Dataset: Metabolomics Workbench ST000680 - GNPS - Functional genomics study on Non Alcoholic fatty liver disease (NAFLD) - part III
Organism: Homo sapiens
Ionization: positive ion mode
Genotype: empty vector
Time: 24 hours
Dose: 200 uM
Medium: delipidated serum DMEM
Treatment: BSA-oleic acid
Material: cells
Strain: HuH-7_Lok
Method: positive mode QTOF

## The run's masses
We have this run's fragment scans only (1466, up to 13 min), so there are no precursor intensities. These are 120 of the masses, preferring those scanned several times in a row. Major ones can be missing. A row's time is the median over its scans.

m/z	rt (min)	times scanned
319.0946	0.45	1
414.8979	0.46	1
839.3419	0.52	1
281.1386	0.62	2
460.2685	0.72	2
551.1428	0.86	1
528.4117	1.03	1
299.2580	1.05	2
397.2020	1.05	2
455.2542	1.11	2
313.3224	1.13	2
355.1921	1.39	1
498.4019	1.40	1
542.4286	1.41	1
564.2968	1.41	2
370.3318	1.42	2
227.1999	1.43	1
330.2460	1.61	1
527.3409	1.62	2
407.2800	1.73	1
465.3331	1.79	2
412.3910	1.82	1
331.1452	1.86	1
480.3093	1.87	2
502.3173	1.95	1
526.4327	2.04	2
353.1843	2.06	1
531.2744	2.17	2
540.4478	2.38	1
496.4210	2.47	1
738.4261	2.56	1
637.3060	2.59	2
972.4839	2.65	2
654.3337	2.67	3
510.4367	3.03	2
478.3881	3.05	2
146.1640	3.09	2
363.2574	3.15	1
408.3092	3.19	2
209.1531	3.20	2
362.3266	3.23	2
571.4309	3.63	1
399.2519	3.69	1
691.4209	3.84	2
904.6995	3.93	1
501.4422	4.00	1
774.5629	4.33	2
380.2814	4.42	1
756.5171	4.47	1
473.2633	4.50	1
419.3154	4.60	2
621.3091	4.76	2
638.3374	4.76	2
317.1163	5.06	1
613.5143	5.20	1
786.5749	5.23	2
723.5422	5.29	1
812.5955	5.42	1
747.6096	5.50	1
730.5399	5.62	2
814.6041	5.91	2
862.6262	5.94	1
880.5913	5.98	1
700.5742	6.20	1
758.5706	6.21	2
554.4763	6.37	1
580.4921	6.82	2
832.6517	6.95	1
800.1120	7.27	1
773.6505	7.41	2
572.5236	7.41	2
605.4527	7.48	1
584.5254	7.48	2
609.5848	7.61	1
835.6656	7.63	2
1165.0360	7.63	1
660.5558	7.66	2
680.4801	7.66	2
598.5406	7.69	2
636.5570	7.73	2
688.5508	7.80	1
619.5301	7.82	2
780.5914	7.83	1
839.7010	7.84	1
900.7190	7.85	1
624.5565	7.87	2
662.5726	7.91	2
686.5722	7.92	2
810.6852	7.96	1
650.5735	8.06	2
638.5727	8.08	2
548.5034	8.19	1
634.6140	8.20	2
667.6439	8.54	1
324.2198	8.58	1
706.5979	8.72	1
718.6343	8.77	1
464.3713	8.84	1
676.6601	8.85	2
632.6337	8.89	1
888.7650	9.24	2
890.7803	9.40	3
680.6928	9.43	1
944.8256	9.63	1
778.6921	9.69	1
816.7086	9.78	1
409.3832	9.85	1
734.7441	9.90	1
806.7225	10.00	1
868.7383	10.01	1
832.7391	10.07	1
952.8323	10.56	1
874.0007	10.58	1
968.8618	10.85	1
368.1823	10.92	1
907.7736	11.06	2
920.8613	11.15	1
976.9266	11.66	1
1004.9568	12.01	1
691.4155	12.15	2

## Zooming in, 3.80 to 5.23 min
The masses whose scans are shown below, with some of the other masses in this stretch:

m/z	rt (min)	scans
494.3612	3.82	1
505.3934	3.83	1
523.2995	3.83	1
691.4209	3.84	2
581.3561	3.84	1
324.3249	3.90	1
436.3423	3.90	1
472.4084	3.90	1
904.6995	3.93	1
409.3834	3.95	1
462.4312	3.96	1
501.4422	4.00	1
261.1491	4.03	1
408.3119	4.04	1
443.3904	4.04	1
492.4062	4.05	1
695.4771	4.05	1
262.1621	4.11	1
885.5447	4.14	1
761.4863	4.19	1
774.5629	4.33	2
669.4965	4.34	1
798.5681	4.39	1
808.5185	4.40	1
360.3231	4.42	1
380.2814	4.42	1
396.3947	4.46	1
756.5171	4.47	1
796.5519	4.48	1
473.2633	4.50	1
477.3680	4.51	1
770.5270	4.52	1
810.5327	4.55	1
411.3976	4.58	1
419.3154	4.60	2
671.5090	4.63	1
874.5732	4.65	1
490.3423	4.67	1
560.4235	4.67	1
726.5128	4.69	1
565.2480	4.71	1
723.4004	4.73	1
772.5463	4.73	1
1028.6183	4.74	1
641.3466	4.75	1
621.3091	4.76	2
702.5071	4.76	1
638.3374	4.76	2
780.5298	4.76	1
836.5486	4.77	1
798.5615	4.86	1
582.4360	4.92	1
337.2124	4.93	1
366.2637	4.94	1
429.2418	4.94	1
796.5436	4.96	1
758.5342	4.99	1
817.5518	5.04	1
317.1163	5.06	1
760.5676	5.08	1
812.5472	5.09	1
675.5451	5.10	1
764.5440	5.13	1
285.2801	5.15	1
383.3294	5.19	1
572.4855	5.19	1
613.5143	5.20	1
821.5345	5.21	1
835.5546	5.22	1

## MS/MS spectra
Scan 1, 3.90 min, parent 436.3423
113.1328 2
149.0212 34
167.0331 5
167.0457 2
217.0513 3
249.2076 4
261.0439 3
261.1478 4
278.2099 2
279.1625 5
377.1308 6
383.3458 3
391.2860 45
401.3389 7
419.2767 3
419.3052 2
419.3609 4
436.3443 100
Composition C26H46NO4+; not identified further. This scan alone may not settle the call.

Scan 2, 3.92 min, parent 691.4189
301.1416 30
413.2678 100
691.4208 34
Ion formula probably C40H60NaO8+.
Peaks: 301.1416 = C16H22NaO4+; 691.4208 = precursor

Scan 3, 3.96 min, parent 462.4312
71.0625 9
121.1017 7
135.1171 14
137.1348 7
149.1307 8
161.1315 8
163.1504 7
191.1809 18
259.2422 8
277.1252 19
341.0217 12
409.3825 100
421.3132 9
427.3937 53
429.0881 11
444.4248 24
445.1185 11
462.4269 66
Precursor loses H2O + NH3 to 427.3937. Small ions: 135.1171 C10H15+, 121.1017 C9H13+. Ranked ion formulas (unconfirmed): C30H56NO2+, score 0.20. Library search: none.

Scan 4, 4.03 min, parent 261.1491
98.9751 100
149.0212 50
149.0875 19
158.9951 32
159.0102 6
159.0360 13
Ion formula probably C16H21O3+. This scan alone may not settle the call.

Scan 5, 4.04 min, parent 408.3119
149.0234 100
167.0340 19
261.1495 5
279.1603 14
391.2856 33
C24H42NO4+; most likely C24H38O4 as [M+NH4]+. No structure assigned. Likely class: Benzene and substituted derivatives.
Peaks: 149.0234 = C8H5O3+; 167.0340 = C8H7O4+; 279.1603 = C16H23O4+; 391.2856 = C24H39O4+ loss of NH3

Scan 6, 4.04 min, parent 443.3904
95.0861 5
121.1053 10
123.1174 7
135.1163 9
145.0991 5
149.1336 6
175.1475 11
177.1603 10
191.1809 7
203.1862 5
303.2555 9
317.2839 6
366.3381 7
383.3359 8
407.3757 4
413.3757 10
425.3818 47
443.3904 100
Ion formula probably C30H51O2+.

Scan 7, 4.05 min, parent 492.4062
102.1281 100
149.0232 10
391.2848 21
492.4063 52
Ion formula probably C30H54NO4+. This scan alone may not settle the call.
Peaks: 149.0232 = C8H5O3+; 391.2848 = C24H39O4+; 492.4063 = precursor

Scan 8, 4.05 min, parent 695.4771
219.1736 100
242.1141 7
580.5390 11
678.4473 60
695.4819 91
Ranked ion formulas (unconfirmed): C35H68N4NaO6S+, score 0.84; C40H63N4O6+, score 0.15. The first would be C35H68N4O6S as [M+Na]+. If C35H68N4NaO6S+: assigned product ions: 678.4473 C35H65N3NaO6S+, 219.1736 C15H23O+. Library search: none.

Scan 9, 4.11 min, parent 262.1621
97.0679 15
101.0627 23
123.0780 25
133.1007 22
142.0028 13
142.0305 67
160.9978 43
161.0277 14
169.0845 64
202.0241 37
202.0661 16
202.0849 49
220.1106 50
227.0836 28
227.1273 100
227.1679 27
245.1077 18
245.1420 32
Small ions: 133.1007 C10H13+. No formula scored well. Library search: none.

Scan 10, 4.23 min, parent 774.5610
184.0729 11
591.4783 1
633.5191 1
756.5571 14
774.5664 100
Tentatively the lipid PC 34:2;O (C42H80NO9P, [M+H]+). This scan alone may not settle the call.
Peaks: 184.0729 = C5H15NO4P+; 633.5191 = C36H74O6P+; 756.5571 = C42H79NO8P+ loss of H2O; 774.5664 = precursor

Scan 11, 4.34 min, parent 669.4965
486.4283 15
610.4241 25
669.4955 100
Tentatively the lipid SM 30:1;O2 (C35H71N2O6P, [M+Na]+).
Peaks: 610.4241 = C32H62NNaO6P+ loss of C3H9N; 669.4955 = precursor

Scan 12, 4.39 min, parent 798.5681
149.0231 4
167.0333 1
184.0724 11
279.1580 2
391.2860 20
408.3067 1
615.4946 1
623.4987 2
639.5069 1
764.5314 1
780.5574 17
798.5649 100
Tentatively the lipid PC 36:4;O (C44H80NO9P, [M+H]+). This scan alone may not settle the call.
Peaks: 149.0231 = C8H5O3+; 167.0333 = C8H7O4+; 184.0724 = C5H15NO4P+; 279.1580 = C16H23O4+; 391.2860 = C24H39O4+; 780.5574 = C44H79NO8P+ loss of H2O; 798.5649 = precursor

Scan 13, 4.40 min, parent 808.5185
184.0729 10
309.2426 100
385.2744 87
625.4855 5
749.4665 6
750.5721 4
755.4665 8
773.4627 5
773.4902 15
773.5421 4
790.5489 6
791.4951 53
Ion formula probably C44H75NO10P+.
Peaks: 184.0729 = C5H15NO4P+; 309.2426 = C19H33O3+; 385.2744 = C25H37O3+; 755.4665 = C44H68O8P+ loss of 2 H2O + NH3

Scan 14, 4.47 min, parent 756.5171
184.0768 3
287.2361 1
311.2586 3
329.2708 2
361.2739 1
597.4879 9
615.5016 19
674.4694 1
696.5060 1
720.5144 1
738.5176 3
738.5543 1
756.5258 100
Ranked ion formulas (unconfirmed): C41H75NO9P+, score 0.58. The first would be C41H74NO9P as [M+H]+. If C41H75NO9P+: fragment formulas: 615.5016 C39H67O5+, 361.2739 C23H37O3+, 311.2586 C19H35O3+, 287.2361 C20H31O+, 184.0768 C12H10NO+. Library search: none.

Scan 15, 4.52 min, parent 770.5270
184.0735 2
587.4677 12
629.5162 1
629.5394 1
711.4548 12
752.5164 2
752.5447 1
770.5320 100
Precursor loses H2O to 752.5164, C3H9N to 711.4548. No formula scored well. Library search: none.

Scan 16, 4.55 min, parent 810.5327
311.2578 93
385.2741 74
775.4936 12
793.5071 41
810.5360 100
Precursor loses NH3 to 793.5071, H2O + NH3 to 775.4936. No formula scored well. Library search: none.

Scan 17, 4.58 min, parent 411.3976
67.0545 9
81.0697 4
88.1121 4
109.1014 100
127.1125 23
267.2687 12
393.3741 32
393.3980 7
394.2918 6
Small ions: 127.1125 C8H15O+, 109.1014 C8H13+, 67.0545 C5H7+. No formula scored well. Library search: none.

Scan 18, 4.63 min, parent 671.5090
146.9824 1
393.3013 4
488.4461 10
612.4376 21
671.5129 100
Likely the lipid SM 30:0;O2 (C35H73N2O6P, [M+Na]+).
Peaks: 146.9824 = C2H5NaO4P+; 612.4376 = C32H64NNaO6P+ loss of C3H9N; 671.5129 = precursor

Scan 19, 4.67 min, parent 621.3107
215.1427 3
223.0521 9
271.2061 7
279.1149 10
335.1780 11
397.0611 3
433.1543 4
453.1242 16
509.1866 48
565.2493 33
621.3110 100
C33H51O7P2+; most likely C33H50O7P2 as [M+H]+. No structure assigned. Likely class: Benzene and substituted derivatives.
Peaks: 215.1427 = C15H19O+; 223.0521 = C11H12O3P+; 271.2061 = C19H27O+; 279.1149 = C15H20O3P+; 397.0611 = C17H19O7P2+; 433.1543 = C19H31O7P2+; 453.1242 = C21H27O7P2+; 509.1866 = C25H35O7P2+; 565.2493 = C29H43O7P2+ loss of C4H8; 621.3110 = precursor

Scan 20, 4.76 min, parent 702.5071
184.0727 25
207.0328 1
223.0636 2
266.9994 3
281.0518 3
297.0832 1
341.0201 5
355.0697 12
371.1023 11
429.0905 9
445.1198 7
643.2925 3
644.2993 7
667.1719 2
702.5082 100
Lipid: PC 30:2 (C38H72NO8P, [M+H]+). Only the total of carbons and double bonds is known.
Peaks: 184.0727 = C5H15NO4P+; 702.5082 = precursor

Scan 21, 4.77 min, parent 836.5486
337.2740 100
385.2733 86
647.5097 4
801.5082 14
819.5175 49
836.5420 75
Ion formula probably C46H79NO10P+.
Peaks: 337.2740 = C21H37O3+; 801.5082 = C46H74O9P+ loss of H2O + NH3; 819.5175 = C46H76O10P+ loss of NH3; 836.5420 = precursor

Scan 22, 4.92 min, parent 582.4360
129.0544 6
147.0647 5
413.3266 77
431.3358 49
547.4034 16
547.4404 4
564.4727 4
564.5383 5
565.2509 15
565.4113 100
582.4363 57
Ion formula probably C33H60NO7+.
Peaks: 129.0544 = C6H9O3+; 147.0647 = C6H11O4+; 413.3266 = C24H45O5+; 431.3358 = C24H47O6+; 565.4113 = C33H57O7+ loss of NH3; 582.4363 = precursor

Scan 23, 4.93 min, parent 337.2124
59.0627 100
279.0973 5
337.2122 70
Ion formula probably C18H29N2O4+. Much of the strong signal is not assigned to this ion.

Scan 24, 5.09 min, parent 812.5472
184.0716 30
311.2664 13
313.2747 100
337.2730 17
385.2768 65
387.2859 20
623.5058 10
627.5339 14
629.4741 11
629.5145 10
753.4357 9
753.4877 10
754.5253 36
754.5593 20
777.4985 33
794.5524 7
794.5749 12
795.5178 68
Composition C44H79NO10P+; not identified further. Likely class: Glycerophospholipids.
Peaks: 313.2747 = C19H37O3+; 337.2730 = C21H37O3+; 385.2768 = C28H35N+•; 627.5339 = C41H71O4+; 629.5145 = C40H69O5+; 795.5178 = C44H76O10P+ loss of NH3

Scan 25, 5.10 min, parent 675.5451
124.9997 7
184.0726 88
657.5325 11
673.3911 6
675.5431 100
Level 3: SM 32:1;O2 | C37H75N2O6P | [M+H]+.
Peaks: 124.9997 = C2H6O4P+; 184.0726 = C5H15NO4P+; 657.5325 = C37H74N2O5P+ loss of H2O; 675.5431 = precursor

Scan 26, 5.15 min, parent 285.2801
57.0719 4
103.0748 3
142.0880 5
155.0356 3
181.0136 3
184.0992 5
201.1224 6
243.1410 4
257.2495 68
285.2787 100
Ion formula probably C18H37O2+. This scan alone may not settle the call.

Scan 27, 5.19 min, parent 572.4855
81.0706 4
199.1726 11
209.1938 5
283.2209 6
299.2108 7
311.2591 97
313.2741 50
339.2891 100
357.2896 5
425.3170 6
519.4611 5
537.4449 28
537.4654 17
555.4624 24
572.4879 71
Ion formula probably C33H66NO6+.
Peaks: 81.0706 = C6H9+; 311.2591 = C19H35O3+; 313.2741 = C19H37O3+; 339.2891 = C21H39O3+; 519.4611 = C30H63O6+ loss of C3H3N; 555.4624 = C33H63O6+ loss of NH3; 572.4879 = precursor

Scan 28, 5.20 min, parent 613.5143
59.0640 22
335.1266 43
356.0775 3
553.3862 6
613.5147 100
Ion formula probably C35H69N2O6+. This ion alone may not settle the call.

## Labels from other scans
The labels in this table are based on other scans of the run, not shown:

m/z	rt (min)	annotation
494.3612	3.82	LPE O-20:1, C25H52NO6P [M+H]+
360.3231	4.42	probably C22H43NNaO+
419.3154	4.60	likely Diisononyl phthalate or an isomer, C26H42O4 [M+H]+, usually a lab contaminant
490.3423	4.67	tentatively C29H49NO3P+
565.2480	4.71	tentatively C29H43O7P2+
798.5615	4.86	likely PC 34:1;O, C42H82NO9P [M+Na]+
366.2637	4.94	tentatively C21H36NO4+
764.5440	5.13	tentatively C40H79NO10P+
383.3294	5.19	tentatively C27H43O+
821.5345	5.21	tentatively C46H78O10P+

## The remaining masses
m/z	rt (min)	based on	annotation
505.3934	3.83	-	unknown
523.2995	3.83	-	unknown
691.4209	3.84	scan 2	tentatively C40H60NaO8+
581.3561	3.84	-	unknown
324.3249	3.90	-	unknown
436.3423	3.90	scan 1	probably C26H46NO4+
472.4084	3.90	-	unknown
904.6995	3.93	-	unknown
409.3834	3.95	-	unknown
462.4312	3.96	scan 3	unknown
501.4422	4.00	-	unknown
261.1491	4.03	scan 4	tentatively C16H21O3+
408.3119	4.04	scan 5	probably C24H38O4 [M+NH4]+
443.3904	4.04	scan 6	tentatively C30H51O2+
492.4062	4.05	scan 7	tentatively C30H54NO4+
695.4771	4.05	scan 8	unknown
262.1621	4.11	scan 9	unknown
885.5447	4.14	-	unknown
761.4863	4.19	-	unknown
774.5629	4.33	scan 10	tentatively PC 34:2;O, C42H80NO9P [M+H]+
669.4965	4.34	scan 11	tentatively SM 30:1;O2, C35H71N2O6P [M+Na]+
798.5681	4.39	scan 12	tentatively PC 36:4;O, C44H80NO9P [M+H]+
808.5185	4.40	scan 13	tentatively C44H75NO10P+
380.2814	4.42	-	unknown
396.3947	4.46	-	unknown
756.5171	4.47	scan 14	unknown
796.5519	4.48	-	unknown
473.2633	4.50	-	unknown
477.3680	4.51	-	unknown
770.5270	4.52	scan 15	unknown
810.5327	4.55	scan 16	unknown
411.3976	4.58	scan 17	unknown
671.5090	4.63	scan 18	likely SM 30:0;O2, C35H73N2O6P [M+Na]+
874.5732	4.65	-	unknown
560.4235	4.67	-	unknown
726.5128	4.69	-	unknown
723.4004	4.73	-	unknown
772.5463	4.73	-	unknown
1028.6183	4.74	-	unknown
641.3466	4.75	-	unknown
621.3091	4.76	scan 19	probably C33H50O7P2 [M+H]+
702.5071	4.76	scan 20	PC 30:2, C38H72NO8P [M+H]+
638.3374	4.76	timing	probably [M+NH4]+ of the molecule that gives 621.3091 (C33H50O7P2)
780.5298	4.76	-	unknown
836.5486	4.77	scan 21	tentatively C46H79NO10P+
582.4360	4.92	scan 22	tentatively C33H60NO7+
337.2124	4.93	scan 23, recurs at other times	tentatively C18H29N2O4+ (the spectrum may be mixed) (perhaps background, or a peak's tail)
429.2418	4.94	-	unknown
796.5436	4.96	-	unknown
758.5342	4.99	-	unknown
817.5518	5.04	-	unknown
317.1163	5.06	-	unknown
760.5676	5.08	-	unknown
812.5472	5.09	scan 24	C44H79NO10P+
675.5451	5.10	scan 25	SM 32:1;O2, C37H75N2O6P [M+H]+
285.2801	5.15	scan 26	tentatively C18H37O2+
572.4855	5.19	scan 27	tentatively C33H66NO6+
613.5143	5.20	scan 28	tentatively C35H69N2O6+
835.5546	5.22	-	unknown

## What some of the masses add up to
- At 4.76 min, 2 masses probably come from one molecule, C33H50O7P2: 621.3091 [M+H]+ and 638.3374 [M+NH4]+.